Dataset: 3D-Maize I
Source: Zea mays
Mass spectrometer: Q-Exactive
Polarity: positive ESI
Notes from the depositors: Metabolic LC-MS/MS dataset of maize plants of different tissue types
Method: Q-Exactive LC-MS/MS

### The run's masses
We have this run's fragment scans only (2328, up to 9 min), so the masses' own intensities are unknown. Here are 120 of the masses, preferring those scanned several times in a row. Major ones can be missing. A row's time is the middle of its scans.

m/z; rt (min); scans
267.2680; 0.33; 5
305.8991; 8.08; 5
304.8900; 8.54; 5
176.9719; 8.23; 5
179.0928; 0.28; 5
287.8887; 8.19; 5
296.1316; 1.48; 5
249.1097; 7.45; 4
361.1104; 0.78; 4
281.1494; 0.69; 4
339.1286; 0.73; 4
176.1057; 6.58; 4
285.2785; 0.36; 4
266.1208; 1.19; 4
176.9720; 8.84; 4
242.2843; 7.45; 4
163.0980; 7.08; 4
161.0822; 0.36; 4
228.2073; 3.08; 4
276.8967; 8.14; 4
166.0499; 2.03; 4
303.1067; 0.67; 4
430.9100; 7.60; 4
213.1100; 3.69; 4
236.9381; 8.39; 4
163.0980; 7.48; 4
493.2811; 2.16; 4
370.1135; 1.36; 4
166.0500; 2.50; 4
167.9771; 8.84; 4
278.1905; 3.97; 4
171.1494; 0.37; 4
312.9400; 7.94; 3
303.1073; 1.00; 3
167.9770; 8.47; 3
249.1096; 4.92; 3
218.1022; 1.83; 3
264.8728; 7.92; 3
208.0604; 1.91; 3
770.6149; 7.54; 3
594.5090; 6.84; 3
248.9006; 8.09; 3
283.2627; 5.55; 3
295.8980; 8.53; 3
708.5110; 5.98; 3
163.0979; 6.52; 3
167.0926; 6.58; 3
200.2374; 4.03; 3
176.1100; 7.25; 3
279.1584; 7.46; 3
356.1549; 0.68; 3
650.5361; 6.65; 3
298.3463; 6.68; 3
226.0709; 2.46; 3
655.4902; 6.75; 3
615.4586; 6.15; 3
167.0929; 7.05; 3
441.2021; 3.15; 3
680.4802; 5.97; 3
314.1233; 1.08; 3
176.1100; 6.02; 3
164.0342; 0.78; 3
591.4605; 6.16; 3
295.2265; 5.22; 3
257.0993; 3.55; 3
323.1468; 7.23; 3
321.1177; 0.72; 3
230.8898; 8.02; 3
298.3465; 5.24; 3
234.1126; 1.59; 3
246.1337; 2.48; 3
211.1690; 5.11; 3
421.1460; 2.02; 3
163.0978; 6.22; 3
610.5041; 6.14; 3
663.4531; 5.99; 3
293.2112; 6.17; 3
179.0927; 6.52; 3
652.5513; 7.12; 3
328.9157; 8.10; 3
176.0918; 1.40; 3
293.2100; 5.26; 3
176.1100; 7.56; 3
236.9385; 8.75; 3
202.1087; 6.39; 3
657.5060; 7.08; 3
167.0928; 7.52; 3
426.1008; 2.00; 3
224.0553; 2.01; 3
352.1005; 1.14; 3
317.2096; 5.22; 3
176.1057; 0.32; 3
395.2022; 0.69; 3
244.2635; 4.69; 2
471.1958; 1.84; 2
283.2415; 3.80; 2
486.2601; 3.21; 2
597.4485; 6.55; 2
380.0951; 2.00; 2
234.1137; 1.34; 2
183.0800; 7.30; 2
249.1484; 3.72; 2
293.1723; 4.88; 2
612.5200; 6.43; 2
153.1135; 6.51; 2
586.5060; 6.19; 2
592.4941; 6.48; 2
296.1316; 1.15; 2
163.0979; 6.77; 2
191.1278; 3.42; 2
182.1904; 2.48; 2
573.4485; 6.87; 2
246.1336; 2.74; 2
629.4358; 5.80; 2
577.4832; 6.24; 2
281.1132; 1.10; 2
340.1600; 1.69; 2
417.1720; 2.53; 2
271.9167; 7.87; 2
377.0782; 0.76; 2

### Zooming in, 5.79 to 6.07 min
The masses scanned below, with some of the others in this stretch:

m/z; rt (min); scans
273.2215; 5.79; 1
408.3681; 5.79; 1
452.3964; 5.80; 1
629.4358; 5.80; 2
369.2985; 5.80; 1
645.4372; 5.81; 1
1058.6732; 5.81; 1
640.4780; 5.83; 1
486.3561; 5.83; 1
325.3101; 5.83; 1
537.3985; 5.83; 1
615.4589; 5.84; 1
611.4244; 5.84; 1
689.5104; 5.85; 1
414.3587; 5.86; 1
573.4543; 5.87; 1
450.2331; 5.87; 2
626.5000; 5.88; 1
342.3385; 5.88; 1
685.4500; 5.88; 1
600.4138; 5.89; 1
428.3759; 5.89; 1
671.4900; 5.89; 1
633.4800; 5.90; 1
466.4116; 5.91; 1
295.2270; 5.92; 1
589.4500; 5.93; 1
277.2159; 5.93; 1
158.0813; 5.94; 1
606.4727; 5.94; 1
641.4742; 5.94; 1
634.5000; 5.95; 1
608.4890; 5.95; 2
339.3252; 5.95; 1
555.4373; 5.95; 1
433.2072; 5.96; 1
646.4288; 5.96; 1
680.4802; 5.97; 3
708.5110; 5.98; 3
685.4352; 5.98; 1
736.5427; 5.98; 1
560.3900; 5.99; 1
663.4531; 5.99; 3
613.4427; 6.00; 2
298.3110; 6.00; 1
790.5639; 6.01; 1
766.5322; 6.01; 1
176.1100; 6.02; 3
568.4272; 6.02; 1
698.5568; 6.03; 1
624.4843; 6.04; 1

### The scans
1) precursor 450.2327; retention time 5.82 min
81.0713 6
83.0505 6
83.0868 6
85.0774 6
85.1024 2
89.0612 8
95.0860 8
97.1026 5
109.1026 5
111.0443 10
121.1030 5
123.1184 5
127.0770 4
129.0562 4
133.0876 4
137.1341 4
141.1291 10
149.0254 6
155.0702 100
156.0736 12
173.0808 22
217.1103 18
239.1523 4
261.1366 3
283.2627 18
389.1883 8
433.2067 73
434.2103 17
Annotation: Tentatively 1,4,7,14,17,20-hexaoxacyclohexacosane-8,13,21,26-tetrone, O=C1CCCCC(=O)OCCOCCOC(=O)CCCCC(=O)OCCOCCO1 (C20H32O10, [M+NH4]+). Likely class: Carboxylic acids and derivatives. This scan alone may not settle the call.
Assigned peaks:
- 95.0860 = C7H11+
- 111.0443 = C6H7O2+
- 155.0702 = C8H11O3+
- 173.0808 = C8H13O4+
- 217.1103 = C13H15NO2+•
- 433.2067 = C20H33O10+ (NH3 lost)
Structure candidates for C20H32O10 [M+NH4]+, most likely first:
- 0.66 1,4,7,14,17,20-hexaoxacyclohexacosane-8,13,21,26-tetrone, O=C1CCCCC(=O)OCCOCCOC(=O)CCCCC(=O)OCCOCCO1
- 0.34 other

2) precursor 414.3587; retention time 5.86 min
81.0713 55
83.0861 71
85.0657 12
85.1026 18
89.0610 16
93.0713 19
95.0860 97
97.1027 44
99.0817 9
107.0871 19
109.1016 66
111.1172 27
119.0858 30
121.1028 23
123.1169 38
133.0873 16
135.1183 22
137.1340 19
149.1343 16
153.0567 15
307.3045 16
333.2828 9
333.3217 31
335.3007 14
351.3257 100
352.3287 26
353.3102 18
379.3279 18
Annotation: Ion C24H48NO4+, likely [M+NH4]+ of C24H44O4; structure open.
Assigned peaks:
- 83.0861 = C6H11+
- 85.0657 = C5H9O+
- 95.0860 = C7H11+
- 99.0817 = C6H11O+
- 109.1016 = C8H13+
- 111.1172 = C8H15+
- 119.0858 = C9H11+
- 123.1169 = C9H15+
- 351.3257 = C23H43O2+ (CH5NO2 lost)

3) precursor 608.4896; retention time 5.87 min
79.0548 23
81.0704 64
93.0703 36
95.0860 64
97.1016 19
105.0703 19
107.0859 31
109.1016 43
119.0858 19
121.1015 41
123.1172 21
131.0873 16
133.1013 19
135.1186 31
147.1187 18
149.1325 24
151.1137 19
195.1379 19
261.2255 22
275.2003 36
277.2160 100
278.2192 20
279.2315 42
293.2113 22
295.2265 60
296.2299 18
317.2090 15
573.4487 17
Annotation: Best ion formula, uncertain: C36H66NO6+.
Assigned peaks:
- 79.0548 = C6H7+
- 81.0704 = C6H9+
- 93.0703 = C7H9+
- 95.0860 = C7H11+
- 97.1016 = C7H13+
- 105.0703 = C8H9+
- 107.0859 = C8H11+
- 109.1016 = C8H13+
- 119.0858 = C9H11+
- 121.1015 = C9H13+
- 123.1172 = C9H15+
- 133.1013 = C10H13+
- 149.1325 = C11H17+
- 195.1379 = C12H19O2+
- 275.2003 = C18H27O2+
- 277.2160 = C18H29O2+
- 279.2315 = C18H31O2+
- 293.2113 = C18H29O3+
- 295.2265 = C18H31O3+

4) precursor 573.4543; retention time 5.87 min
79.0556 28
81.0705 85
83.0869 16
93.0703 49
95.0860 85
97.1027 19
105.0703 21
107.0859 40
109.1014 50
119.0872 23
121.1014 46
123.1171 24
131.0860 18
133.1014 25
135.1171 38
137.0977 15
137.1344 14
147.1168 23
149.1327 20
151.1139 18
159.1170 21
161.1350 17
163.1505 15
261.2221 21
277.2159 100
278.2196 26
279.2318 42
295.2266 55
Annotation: Best ion formula, uncertain: C36H61O5+.
Assigned peaks:
- 81.0705 = C6H9+
- 93.0703 = C7H9+
- 95.0860 = C7H11+
- 105.0703 = C8H9+
- 107.0859 = C8H11+
- 109.1014 = C8H13+
- 121.1014 = C9H13+
- 123.1171 = C9H15+
- 131.0860 = C10H11+
- 133.1014 = C10H13+
- 135.1171 = C10H15+
- 147.1168 = C11H15+
- 149.1327 = C11H17+
- 159.1170 = C12H15+
- 261.2221 = C18H29O+
- 277.2159 = C18H29O2+
- 279.2318 = C18H31O2+
- 295.2266 = C18H31O3+

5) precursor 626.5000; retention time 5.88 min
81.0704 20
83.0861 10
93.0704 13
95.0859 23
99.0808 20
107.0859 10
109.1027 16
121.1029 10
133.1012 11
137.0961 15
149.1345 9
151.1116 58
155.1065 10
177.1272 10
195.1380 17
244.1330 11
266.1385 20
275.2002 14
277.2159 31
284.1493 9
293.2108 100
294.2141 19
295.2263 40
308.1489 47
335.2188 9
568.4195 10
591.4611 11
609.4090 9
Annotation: Best ion formula, uncertain: C36H68NO7+. This ion alone may not settle the call.
Assigned peaks:
- 81.0704 = C6H9+
- 83.0861 = C6H11+
- 93.0704 = C7H9+
- 95.0859 = C7H11+
- 99.0808 = C6H11O+
- 107.0859 = C8H11+
- 133.1012 = C10H13+
- 137.0961 = C9H13O+
- 151.1116 = C10H15O+
- 155.1065 = C9H15O2+
- 177.1272 = C12H17O+
- 195.1380 = C12H19O2+
- 244.1330 = C15H18NO2+
- 266.1385 = C14H20NO4+
- 275.2002 = C18H27O2+
- 277.2159 = C18H29O2+
- 284.1493 = C14H22NO5+
- 293.2108 = C18H29O3+
- 308.1489 = C16H22NO5+
- 591.4611 = C36H63O6+ (H2O + NH3 lost)

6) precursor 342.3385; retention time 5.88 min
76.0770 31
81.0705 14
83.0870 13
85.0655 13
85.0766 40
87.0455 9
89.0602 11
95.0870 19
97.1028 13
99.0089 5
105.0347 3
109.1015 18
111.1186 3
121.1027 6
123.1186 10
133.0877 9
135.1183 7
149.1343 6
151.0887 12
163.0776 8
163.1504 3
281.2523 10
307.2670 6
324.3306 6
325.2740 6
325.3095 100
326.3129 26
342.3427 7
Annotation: By mass alone: 109.1015 C8H13+, 89.0602 C4H9O2+, 85.0766 C4H9N2+, 85.0655 C5H9O+, 81.0705 C6H9+.

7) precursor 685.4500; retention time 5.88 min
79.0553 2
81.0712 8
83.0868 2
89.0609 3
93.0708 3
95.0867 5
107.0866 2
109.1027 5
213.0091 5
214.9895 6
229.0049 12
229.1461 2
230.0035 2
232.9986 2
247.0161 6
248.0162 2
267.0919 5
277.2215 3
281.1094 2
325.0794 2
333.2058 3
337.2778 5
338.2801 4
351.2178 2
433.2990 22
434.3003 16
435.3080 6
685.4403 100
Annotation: By mass alone: 93.0708 C7H9+.

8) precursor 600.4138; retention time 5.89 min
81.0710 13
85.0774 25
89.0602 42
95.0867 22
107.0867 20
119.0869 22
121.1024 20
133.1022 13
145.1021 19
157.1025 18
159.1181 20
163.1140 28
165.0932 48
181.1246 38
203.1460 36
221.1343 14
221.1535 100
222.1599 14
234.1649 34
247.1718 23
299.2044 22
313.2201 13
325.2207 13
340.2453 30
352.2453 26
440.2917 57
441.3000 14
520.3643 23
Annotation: By mass alone: 145.1021 C11H13+, 133.1022 C10H13+, 89.0602 C4H9O2+.

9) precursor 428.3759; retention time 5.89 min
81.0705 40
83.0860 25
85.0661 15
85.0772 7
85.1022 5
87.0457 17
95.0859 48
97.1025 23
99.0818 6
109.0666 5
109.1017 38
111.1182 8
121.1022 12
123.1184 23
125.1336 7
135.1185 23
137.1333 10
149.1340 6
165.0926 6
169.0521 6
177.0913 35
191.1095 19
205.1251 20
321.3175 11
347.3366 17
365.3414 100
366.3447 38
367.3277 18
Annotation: By mass alone: 137.1333 C10H17+, 121.1022 C9H13+, 109.1017 C8H13+, 95.0859 C7H11+, 83.0860 C6H11+, 81.0705 C6H9+.

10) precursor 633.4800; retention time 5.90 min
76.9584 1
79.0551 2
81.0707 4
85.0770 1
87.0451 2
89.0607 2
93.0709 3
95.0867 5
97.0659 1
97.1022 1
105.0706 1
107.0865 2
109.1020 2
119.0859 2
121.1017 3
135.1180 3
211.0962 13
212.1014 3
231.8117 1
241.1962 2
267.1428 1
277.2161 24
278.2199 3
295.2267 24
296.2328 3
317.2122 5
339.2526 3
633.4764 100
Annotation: By mass alone: 121.1017 C9H13+, 119.0859 C9H11+, 109.1020 C8H13+, 107.0865 C8H11+, 105.0706 C8H9+, 97.1022 C7H13+, 85.0770 C4H9N2+, 81.0707 C6H9+, 79.0551 C6H7+.

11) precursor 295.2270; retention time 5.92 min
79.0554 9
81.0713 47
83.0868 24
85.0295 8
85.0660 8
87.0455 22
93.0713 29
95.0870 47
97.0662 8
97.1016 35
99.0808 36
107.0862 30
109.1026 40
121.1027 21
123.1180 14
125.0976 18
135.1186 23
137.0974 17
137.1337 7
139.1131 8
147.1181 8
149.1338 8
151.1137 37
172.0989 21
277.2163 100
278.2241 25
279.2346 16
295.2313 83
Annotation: Neutral losses: H2O to 277.2163. By mass alone: 107.0862 C8H11+, 99.0808 C6H11O+, 97.1016 C7H13+.

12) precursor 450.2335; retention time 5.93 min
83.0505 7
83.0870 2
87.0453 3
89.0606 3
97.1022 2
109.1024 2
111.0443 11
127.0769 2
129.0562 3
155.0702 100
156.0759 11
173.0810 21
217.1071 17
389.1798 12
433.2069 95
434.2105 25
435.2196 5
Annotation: [M+NH4]+ of C20H32O10, probably 1,4,7,14,17,20-hexaoxacyclohexacosane-8,13,21,26-tetrone, O=C1CCCCC(=O)OCCOCCOC(=O)CCCCC(=O)OCCOCCO1.
Assigned peaks:
- 111.0443 = C6H7O2+
- 155.0702 = C8H11O3+
- 173.0810 = C8H13O4+
- 217.1071 = C10H17O5+
- 433.2069 = C20H33O10+ (NH3 lost)
Structure candidates for C20H32O10 [M+NH4]+, most likely first:
- 0.73 1,4,7,14,17,20-hexaoxacyclohexacosane-8,13,21,26-tetrone, O=C1CCCCC(=O)OCCOCCOC(=O)CCCCC(=O)OCCOCCO1
- 0.27 other

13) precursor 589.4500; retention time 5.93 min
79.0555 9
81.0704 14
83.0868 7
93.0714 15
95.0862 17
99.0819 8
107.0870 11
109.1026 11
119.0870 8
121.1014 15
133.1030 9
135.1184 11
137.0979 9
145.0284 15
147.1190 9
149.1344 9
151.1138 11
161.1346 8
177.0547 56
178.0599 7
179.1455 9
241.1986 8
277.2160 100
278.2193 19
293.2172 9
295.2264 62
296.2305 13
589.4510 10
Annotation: Possibly a dimer of the ion at 295.2264. By mass alone: 121.1014 C9H13+, 95.0862 C7H11+, 81.0704 C6H9+.

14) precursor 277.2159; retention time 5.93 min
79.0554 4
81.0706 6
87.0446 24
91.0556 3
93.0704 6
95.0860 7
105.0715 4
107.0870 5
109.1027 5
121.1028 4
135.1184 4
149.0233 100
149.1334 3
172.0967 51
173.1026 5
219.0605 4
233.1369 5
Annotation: The ion is C18H29O2+. This scan alone may not settle the call. Much of the strong signal is not assigned to this ion.

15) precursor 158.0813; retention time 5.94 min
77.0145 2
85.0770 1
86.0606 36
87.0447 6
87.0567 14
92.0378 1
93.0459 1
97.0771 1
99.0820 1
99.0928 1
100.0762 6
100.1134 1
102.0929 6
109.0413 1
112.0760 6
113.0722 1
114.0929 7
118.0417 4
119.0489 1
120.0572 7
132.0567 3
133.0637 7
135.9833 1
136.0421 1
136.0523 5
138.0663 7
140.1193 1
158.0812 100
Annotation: Best ion formula, uncertain: C7H12NO3+.

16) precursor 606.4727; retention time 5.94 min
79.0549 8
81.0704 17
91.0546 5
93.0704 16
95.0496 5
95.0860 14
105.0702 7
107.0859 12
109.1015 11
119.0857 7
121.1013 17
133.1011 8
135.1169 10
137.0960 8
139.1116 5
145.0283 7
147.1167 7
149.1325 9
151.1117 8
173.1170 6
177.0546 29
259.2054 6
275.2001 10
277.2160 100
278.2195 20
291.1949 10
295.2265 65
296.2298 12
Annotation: Best ion formula, uncertain: C36H64NO6+.
Assigned peaks:
- 79.0549 = C6H7+
- 81.0704 = C6H9+
- 91.0546 = C7H7+
- 93.0704 = C7H9+
- 95.0496 = C6H7O+
- 95.0860 = C7H11+
- 105.0702 = C8H9+
- 107.0859 = C8H11+
- 109.1015 = C8H13+
- 119.0857 = C9H11+
- 121.1013 = C9H13+
- 133.1011 = C10H13+
- 135.1169 = C10H15+
- 137.0960 = C9H13O+
- 139.1116 = C9H15O+
- 145.0283 = C9H5O2+
- 147.1167 = C11H15+
- 149.1325 = C11H17+
- 151.1117 = C10H15O+
- 173.1170 = C9H17O3+
- 177.0546 = C10H9O3+
- 259.2054 = C18H27O+
- 277.2160 = C18H29O2+
- 295.2265 = C18H31O3+

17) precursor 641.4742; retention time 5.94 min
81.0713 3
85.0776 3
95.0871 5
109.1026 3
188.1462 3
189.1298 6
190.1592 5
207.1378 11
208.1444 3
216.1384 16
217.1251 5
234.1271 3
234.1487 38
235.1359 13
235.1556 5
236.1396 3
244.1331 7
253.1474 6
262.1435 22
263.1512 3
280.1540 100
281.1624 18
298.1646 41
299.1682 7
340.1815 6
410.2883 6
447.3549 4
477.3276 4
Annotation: Best ion formula, uncertain: C35H65N2O8+.
Assigned peaks:
- 190.1592 = C13H20N+
- 207.1378 = C13H19O2+
- 216.1384 = C14H18NO+
- 234.1487 = C14H20NO2+
- 235.1359 = C17H17N+•
- 235.1556 = C11H23O5+
- 244.1331 = C15H18NO2+
- 262.1435 = C15H20NO3+
- 280.1540 = C15H22NO4+
- 281.1624 = C15H23NO4+•
- 298.1646 = C15H24NO5+

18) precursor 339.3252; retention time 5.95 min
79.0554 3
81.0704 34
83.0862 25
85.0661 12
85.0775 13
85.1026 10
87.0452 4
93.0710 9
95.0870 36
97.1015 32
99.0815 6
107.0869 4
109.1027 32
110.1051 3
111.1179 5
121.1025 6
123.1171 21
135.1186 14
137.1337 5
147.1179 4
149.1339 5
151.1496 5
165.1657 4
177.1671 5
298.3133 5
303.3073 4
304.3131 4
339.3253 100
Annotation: Best ion formula, uncertain: C22H43O2+. This ion alone may not settle the call.
Assigned peaks:
- 79.0554 = C6H7+
- 81.0704 = C6H9+
- 83.0862 = C6H11+
- 87.0452 = C4H7O2+
- 93.0710 = C7H9+
- 97.1015 = C7H13+
- 99.0815 = C6H11O+
- 111.1179 = C8H15+
- 121.1025 = C9H13+
- 123.1171 = C9H15+
- 137.1337 = C10H17+
- 147.1179 = C11H15+
- 149.1339 = C11H17+
- 339.3253 = C22H43O2+ (precursor)

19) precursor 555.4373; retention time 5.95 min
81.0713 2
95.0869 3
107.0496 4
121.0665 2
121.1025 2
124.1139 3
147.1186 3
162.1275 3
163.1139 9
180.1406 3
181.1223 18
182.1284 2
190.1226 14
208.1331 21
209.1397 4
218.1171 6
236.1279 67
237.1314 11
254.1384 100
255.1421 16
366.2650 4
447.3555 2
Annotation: Best ion formula, uncertain: C31H59N2O6+.
Assigned peaks:
- 181.1223 = C11H17O2+
- 190.1226 = C12H16NO+
- 208.1331 = C12H18NO2+
- 236.1279 = C13H18NO3+
- 254.1384 = C13H20NO4+

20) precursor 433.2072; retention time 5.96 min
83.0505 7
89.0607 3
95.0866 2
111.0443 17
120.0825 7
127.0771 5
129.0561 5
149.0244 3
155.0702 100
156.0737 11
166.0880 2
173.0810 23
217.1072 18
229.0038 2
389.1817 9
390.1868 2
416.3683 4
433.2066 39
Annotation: Tentatively 1,4,7,14,17,20-hexaoxacyclohexacosane-8,13,21,26-tetrone, O=C1CCCCC(=O)OCCOCCOC(=O)CCCCC(=O)OCCOCCO1 (C20H32O10, [M+H]+).
Assigned peaks:
- 111.0443 = C6H7O2+
- 155.0702 = C8H11O3+
- 173.0810 = C8H13O4+
- 217.1072 = C10H17O5+
- 389.1817 = C18H29O9+ (C2H4O lost)
- 433.2066 = C20H33O10+ (precursor)
Structure candidates for C20H32O10 [M+H]+, most likely first:
- 0.65 1,4,7,14,17,20-hexaoxacyclohexacosane-8,13,21,26-tetrone, O=C1CCCCC(=O)OCCOCCOC(=O)CCCCC(=O)OCCOCCO1
- 0.35 other

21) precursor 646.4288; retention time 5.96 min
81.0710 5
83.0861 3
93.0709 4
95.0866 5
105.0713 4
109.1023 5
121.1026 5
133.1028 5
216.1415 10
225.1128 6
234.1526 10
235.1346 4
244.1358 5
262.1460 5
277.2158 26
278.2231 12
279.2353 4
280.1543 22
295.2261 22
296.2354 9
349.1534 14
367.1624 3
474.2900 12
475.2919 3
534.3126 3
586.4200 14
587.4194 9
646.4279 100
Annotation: Ion C35H61NNaO8+, likely [M+Na]+ of C35H61NO8; structure open. This scan alone may not settle the call.
Assigned peaks:
- 81.0710 = C6H9+
- 83.0861 = C6H11+
- 93.0709 = C7H9+
- 95.0866 = C7H11+
- 109.1023 = C8H13+
- 225.1128 = C12H17O4+
- 235.1346 = C14H19O3+
- 277.2158 = C16H30NaO2+
- 280.1543 = C15H22NO4+
- 295.2261 = C16H32NaO3+
- 296.2354 = C19H31NNa+
- 349.1534 = C18H23NO6+•
- 586.4200 = C34H59NaO6+•
- 646.4279 = C35H61NNaO8+ (precursor)

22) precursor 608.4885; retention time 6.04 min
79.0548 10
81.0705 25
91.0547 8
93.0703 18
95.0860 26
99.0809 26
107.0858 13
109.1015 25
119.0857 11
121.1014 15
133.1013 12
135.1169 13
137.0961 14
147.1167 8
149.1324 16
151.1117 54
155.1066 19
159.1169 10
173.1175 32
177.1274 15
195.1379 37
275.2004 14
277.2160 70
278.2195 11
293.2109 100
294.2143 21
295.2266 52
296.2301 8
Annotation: Best ion formula, uncertain: C36H66NO6+.
Assigned peaks:
- 79.0548 = C6H7+
- 81.0705 = C6H9+
- 91.0547 = C7H7+
- 93.0703 = C7H9+
- 95.0860 = C7H11+
- 99.0809 = C6H11O+
- 107.0858 = C8H11+
- 109.1015 = C8H13+
- 119.0857 = C9H11+
- 121.1014 = C9H13+
- 133.1013 = C10H13+
- 135.1169 = C10H15+
- 137.0961 = C9H13O+
- 147.1167 = C11H15+
- 149.1324 = C11H17+
- 151.1117 = C10H15O+
- 155.1066 = C9H15O2+
- 159.1169 = C12H15+
- 173.1175 = C9H17O3+
- 177.1274 = C12H17O+
- 195.1379 = C12H19O2+
- 275.2004 = C18H27O2+
- 277.2160 = C18H29O2+
- 293.2109 = C18H29O3+
- 295.2266 = C18H31O3+

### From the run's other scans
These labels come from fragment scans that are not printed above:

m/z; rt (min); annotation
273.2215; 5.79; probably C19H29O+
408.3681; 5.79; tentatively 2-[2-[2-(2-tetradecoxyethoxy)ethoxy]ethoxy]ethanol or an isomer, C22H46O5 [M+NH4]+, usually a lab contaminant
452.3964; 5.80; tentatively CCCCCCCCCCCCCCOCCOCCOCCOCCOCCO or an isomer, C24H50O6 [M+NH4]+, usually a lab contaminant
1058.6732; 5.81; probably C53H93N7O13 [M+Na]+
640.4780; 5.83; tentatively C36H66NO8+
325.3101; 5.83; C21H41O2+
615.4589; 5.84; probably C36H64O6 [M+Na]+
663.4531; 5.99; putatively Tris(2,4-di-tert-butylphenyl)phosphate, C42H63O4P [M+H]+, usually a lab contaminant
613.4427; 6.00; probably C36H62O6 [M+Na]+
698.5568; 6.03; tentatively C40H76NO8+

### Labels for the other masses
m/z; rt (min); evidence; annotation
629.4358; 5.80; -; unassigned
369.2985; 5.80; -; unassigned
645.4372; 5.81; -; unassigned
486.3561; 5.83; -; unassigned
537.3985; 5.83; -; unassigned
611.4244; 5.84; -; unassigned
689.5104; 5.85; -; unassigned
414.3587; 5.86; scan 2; probably C24H44O4 [M+NH4]+
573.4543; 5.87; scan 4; tentatively C36H61O5+
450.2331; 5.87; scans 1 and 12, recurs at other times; likely 1,4,7,14,17,20-hexaoxacyclohexacosane-8,13,21,26-tetrone, C20H32O10 [M+NH4]+, usually a lab contaminant (perhaps background, or a peak's tail)
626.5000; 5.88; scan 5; tentatively C36H68NO7+
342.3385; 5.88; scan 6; unassigned
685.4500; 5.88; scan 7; unassigned
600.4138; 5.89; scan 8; unassigned
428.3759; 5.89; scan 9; unassigned
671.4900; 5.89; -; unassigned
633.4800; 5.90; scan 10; unassigned
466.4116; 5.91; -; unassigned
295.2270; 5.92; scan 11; unassigned
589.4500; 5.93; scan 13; unassigned
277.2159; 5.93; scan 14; probably C18H29O2+ (the spectrum may be mixed)
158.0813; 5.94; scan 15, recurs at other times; tentatively C7H12NO3+ (perhaps background, or a peak's tail)
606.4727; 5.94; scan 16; tentatively C36H64NO6+
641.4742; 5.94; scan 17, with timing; probably [M+NH4]+ of the molecule that gives 646.4288 (C35H61NO8)
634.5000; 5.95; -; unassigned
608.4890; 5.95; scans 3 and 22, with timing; probably [M+NH4]+ of the molecule that gives 613.4427 (C36H62O6)
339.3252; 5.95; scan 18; tentatively C22H43O2+
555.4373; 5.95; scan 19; tentatively C31H59N2O6+
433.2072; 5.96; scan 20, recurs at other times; tentatively 1,4,7,14,17,20-hexaoxacyclohexacosane-8,13,21,26-tetrone, C20H32O10 [M+H]+, usually a lab contaminant (perhaps background, or a peak's tail)
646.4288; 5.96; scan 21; probably C35H61NO8 [M+Na]+
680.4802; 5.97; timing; probably [M+NH4]+ of the molecule that gives 663.4531 (putatively Tris(2,4-di-tert-butylphenyl)phosphate), usually a lab contaminant
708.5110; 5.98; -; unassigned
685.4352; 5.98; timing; probably [M+Na]+ of the molecule that gives 663.4531 (putatively Tris(2,4-di-tert-butylphenyl)phosphate), usually a lab contaminant
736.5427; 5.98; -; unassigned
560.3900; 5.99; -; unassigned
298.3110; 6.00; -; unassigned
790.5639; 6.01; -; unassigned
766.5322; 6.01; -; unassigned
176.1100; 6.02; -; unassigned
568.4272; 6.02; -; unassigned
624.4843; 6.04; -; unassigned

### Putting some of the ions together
- At 5.96 min, 2 masses probably come from one molecule, C35H61NO8: 646.4288 [M+Na]+ and 641.4742 [M+NH4]+.
- At 5.99 min, 3 masses probably come from one molecule, putatively Tris(2,4-di-tert-butylphenyl)phosphate (C42H63O4P), usually a lab contaminant: 663.4531 [M+H]+, 685.4352 [M+Na]+ and 680.4802 [M+NH4]+.
- At 6.00 min, 2 masses probably come from one molecule, C36H62O6: 613.4427 [M+Na]+ and 608.4890 [M+NH4]+.